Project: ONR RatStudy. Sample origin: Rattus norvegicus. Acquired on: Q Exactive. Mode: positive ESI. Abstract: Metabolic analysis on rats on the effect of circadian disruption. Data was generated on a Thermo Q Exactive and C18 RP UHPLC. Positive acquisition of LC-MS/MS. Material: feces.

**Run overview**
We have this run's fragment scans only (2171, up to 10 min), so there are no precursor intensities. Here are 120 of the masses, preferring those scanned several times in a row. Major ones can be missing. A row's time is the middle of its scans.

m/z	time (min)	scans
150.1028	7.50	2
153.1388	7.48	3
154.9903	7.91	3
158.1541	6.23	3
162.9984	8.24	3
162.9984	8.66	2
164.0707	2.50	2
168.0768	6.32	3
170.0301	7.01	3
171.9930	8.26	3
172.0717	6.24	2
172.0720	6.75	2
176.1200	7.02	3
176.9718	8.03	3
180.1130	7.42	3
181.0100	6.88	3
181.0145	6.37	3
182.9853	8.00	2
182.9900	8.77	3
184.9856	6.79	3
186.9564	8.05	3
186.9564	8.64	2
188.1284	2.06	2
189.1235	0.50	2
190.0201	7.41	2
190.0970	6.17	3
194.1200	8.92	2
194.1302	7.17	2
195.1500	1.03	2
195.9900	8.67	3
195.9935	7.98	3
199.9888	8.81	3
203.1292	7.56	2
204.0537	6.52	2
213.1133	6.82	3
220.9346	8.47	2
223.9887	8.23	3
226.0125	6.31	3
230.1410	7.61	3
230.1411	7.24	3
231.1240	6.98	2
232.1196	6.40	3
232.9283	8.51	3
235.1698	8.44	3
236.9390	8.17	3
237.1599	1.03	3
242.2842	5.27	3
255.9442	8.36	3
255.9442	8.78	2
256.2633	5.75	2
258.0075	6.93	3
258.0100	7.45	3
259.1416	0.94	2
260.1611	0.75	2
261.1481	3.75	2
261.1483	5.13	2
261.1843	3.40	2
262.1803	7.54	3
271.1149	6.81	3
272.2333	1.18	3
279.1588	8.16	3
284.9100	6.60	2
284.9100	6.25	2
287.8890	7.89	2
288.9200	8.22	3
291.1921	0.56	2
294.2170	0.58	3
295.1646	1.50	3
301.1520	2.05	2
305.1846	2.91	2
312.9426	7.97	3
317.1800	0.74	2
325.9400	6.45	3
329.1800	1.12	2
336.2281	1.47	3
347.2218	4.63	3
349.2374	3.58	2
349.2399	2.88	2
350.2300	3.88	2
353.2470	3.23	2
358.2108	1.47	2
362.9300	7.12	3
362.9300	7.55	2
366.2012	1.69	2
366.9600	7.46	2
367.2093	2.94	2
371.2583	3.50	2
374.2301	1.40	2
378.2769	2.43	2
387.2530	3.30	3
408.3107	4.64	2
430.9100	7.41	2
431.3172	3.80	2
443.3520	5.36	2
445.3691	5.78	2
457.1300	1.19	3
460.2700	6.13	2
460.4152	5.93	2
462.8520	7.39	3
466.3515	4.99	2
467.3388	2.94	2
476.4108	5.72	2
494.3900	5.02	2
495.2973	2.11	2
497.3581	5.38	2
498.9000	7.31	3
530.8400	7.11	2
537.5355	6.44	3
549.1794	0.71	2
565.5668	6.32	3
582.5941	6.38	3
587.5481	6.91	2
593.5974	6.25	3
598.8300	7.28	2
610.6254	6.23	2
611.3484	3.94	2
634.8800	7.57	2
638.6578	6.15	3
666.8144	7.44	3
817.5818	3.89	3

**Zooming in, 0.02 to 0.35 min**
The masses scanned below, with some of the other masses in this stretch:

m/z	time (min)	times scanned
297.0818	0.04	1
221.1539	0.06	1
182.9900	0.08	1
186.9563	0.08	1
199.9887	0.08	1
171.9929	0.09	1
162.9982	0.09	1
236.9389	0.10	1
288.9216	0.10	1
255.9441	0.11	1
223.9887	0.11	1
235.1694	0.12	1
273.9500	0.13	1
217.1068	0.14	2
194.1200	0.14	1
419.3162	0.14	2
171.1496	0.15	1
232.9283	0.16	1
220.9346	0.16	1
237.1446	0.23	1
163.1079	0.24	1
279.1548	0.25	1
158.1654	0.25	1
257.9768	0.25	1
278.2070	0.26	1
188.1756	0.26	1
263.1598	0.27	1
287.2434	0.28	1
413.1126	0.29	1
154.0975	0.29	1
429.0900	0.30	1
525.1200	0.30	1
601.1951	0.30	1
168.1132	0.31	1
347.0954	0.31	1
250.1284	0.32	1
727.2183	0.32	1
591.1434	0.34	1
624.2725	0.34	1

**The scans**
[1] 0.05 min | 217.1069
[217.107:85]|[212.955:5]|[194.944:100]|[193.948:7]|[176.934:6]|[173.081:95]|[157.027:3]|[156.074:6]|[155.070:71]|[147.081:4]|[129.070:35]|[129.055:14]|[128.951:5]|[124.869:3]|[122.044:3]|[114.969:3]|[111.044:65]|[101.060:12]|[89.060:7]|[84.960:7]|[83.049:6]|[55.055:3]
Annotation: Best ion formula, uncertain: C10H17O5+. This scan alone may not settle the call. Confidence 0.85.

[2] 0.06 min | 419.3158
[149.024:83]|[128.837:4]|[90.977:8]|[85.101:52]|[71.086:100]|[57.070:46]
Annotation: C26H43O4+; most likely C26H42O4 as [M+H]+. No structure assigned. Confidence 0.98. Likely class: Benzene and substituted derivatives.

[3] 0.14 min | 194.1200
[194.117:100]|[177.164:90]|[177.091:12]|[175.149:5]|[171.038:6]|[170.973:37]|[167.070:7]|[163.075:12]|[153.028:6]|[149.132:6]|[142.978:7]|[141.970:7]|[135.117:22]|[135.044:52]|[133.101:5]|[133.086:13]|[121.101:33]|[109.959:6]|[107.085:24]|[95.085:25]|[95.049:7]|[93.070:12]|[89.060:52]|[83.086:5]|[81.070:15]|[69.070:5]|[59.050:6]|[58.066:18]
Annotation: C11H16NO2+; most likely C11H15NO2 as [M+H]+. No structure assigned. Confidence 0.84.

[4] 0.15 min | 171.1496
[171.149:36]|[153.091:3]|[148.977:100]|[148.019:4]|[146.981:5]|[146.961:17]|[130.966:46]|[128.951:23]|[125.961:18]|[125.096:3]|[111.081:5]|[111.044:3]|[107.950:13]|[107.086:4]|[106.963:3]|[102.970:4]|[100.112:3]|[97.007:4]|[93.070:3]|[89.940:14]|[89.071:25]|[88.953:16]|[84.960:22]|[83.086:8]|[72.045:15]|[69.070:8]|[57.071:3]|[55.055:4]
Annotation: Best ion formula, uncertain: C9H19N2O+. Some main peaks are unassigned, so the spectrum may be mixed.

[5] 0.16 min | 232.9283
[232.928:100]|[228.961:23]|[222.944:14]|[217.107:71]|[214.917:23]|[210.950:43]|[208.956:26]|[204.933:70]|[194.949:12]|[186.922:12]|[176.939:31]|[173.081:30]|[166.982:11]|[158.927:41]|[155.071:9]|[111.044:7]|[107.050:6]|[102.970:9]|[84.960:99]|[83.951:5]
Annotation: Reads as inorganic or metal-containing ion. Confidence 0.80.

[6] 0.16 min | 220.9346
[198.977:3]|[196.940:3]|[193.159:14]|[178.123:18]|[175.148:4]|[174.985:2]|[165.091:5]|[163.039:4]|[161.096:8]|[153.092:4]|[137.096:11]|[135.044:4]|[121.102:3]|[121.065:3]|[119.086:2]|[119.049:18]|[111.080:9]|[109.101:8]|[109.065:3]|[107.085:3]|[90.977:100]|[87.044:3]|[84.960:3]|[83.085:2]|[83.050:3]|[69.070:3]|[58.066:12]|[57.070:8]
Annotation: Reads as inorganic or metal-containing ion. This scan alone may not settle the call. Confidence 0.78.

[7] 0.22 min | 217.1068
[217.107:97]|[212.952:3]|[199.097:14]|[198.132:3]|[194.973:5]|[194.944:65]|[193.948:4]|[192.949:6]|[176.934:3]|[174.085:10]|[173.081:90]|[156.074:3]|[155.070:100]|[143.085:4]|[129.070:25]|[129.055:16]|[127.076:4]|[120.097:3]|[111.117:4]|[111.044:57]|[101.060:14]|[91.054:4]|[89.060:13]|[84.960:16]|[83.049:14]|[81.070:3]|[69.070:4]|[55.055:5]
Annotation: Precursor loses H2O to 199.097. Tentatively Lactone G (AA-DEG), O=C1CCCCC(=O)OCCOCCO1 or a related isomer (C10H16O5, [M+H]+). Confidence 0.59.
Ranked candidates for C10H16O5 [M+H]+:
  Lactone G (AA-DEG), O=C1CCCCC(=O)OCCOCCO1 0.37
  other 0.63

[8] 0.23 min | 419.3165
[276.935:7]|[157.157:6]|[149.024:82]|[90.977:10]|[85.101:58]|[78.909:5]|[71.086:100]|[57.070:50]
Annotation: C26H43O4+; most likely C26H42O4 as [M+H]+. No structure assigned. Confidence 0.97. Likely class: Benzene and substituted derivatives.

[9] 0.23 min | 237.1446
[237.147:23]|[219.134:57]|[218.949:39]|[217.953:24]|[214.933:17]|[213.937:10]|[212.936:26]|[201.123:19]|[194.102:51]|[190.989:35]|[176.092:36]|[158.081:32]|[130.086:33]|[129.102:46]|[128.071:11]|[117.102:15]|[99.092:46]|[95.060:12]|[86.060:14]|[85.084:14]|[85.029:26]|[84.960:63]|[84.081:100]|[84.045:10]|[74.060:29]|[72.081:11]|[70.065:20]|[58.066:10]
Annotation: Precursor loses H2O to 219.134, 2 H2O to 201.123. Best ion formula, uncertain: C9H21N2O5+. Confidence 0.78.

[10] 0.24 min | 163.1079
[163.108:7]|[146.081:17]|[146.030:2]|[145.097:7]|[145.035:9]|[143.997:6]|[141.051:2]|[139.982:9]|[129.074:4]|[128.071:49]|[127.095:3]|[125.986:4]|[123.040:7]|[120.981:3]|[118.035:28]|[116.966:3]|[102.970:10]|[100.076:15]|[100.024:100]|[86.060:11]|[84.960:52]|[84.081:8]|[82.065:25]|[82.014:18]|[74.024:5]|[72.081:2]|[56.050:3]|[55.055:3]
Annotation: Precursor loses NH3 to 146.081, H2O + NH3 to 128.071. C6H15N2O3+; most likely C6H14N2O3 as [M+H]+. No structure assigned. Some main peaks are unassigned, so the spectrum may be mixed.

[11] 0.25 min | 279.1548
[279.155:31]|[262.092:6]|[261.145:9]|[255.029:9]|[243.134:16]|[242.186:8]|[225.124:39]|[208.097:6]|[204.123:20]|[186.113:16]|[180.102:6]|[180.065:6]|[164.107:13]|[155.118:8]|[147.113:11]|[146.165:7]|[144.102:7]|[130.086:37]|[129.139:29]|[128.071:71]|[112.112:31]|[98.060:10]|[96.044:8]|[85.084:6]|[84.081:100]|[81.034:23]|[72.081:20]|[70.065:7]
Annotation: C11H23N2O6+; most likely C11H22N2O6 as [M+H]+. No structure assigned. Confidence 0.95. Likely class: Carboxylic acids and derivatives.
Ranked candidates for C11H22N2O6 [M+H]+:
  NC(CCCCNCC(=O)C(O)C(O)CO)C(=O)O 0.40
  NC(CCCCNCC1(O)OCC(O)C1O)C(=O)O 0.23
  other 0.37

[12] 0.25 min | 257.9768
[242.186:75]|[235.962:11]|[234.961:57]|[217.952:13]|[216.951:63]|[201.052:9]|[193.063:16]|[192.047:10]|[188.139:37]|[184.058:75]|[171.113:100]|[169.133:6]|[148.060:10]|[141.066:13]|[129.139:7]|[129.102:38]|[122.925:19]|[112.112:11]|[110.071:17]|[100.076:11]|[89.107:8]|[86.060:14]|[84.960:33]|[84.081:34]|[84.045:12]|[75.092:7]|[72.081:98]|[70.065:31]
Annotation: Reads as inorganic or metal-containing ion. This scan alone may not settle the call. Confidence 0.78.

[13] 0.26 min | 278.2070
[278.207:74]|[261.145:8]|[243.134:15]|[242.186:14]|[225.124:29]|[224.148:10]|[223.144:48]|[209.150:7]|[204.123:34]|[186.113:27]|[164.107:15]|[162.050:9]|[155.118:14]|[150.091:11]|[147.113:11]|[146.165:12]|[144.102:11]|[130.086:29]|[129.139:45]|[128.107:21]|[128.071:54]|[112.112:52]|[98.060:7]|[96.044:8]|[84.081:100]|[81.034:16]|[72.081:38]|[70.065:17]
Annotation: Precursor loses 2 H2O to 242.186, C5H8O4 to 146.165. C12H28N3O4+; most likely C12H27N3O4 as [M+H]+. No structure assigned. Confidence 0.71.
Ranked candidates for C12H27N3O4 [M+H]+:
  NCCCNCCCCNCC(=O)C(O)C(O)CO (in silico) 0.07
  NCCCNCCCCNC(=O)CC(O)C(O)CO (in silico) 0.05
  other 0.88

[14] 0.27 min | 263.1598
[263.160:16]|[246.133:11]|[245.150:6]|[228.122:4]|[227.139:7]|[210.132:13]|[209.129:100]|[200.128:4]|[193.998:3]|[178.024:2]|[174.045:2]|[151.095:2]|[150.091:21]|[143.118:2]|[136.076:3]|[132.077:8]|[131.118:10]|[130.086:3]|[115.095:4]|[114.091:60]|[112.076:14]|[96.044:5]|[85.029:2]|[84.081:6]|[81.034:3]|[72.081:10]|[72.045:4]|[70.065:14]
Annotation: C11H23N2O5+; most likely C11H22N2O5 as [M+H]+. No structure assigned. Confidence 0.89.
Ranked candidates for C11H22N2O5 [M+H]+:
  CC(=O)NCCCCNCC(=O)C(O)C(O)CO (in silico) 0.10
  other 0.90

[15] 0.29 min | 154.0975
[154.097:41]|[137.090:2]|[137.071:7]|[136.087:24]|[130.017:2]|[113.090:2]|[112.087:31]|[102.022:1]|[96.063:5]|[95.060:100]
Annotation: Precursor loses H2O to 136.087, C2H2O to 112.087. [M+H]+ of C7H11N3O, probably N-Acetylhistamine, CC(=O)NCCc1c[nH]cn1. Confidence 0.88.
Ranked candidates for C7H11N3O [M+H]+:
  N-Acetylhistamine, CC(=O)NCCc1c[nH]cn1 0.88
  other 0.12

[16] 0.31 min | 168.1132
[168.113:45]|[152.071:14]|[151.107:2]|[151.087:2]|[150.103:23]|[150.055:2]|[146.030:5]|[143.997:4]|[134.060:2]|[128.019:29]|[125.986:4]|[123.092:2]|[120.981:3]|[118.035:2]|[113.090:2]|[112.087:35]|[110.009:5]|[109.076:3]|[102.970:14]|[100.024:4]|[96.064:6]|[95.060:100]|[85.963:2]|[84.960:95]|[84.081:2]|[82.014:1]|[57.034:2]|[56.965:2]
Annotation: C8H14N3O+; most likely C8H13N3O as [M+H]+. No structure assigned. Confidence 0.94. Likely class: Azoles.
Ranked candidates for C8H13N3O [M+H]+:
  N-[2-(1H-imidazol-5-yl)ethyl]propanamide, CCC(=O)NCCc1cnc[nH]1 (in silico) 0.11
  other 0.89

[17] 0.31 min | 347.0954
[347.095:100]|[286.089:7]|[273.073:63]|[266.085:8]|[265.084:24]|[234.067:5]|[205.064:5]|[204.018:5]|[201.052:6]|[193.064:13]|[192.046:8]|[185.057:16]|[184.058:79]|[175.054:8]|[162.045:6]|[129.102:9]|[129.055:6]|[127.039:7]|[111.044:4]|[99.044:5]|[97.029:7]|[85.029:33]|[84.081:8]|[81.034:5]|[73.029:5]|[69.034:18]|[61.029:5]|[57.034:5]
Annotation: By mass alone: 85.029 C4H5O2+, 84.081 C5H10N+, 69.034 C4H5O+, 61.029 C2H5O2+, 57.034 C3H5O+.

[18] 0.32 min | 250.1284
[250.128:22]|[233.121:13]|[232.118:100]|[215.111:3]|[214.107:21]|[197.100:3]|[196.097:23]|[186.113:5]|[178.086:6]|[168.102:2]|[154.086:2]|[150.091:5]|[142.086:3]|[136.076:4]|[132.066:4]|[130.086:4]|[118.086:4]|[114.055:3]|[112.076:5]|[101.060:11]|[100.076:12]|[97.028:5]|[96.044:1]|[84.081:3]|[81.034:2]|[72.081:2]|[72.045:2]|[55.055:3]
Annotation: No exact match. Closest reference: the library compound, CC(CO)NC(C=O)C(O)C(O)C(O)CO ([M+H]+ 238.1285), shifted by +12.0000 (+C). Ion C10H20NO6+, neutral C10H19NO6. Treat the relationship as a lead only.

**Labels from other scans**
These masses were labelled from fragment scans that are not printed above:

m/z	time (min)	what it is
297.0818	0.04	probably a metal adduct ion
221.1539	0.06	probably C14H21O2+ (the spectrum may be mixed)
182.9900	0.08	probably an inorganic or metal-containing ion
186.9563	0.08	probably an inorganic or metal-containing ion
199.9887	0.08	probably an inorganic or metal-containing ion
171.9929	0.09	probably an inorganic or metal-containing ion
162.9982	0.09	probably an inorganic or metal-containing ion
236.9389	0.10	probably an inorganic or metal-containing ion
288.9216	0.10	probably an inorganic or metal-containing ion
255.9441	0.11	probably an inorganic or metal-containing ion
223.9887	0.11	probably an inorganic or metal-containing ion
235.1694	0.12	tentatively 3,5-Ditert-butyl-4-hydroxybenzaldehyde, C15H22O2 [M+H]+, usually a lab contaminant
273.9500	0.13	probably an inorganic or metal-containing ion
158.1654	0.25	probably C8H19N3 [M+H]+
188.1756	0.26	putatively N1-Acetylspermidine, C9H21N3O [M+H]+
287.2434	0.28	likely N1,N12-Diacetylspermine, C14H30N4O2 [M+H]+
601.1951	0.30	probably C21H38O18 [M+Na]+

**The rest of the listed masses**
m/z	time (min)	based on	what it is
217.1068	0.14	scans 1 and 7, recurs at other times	tentatively Lactone G (AA-DEG) or an isomer, C10H16O5 [M+H]+, usually a lab contaminant (perhaps background, or a peak's tail)
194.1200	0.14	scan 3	probably C11H15NO2 [M+H]+
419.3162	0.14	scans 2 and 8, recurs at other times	probably C26H42O4 [M+H]+ (perhaps background, or a peak's tail)
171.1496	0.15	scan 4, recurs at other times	tentatively C9H19N2O+ (the spectrum may be mixed) (perhaps background, or a peak's tail)
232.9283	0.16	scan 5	probably an inorganic or metal-containing ion
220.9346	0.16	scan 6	probably an inorganic or metal-containing ion
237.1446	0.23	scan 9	tentatively C9H21N2O5+
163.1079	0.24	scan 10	probably C6H14N2O3 [M+H]+ (the spectrum may be mixed)
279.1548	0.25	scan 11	probably C11H22N2O6 [M+H]+
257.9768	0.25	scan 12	probably an inorganic or metal-containing ion
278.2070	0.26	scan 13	probably C12H27N3O4 [M+H]+
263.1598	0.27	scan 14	probably C11H22N2O5 [M+H]+
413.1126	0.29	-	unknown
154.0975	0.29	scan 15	likely N-Acetylhistamine, C7H11N3O [M+H]+
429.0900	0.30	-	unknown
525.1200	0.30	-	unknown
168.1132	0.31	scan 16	probably C8H13N3O [M+H]+
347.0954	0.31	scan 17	unknown
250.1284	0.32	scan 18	probably C10H19NO6 [M+H]+
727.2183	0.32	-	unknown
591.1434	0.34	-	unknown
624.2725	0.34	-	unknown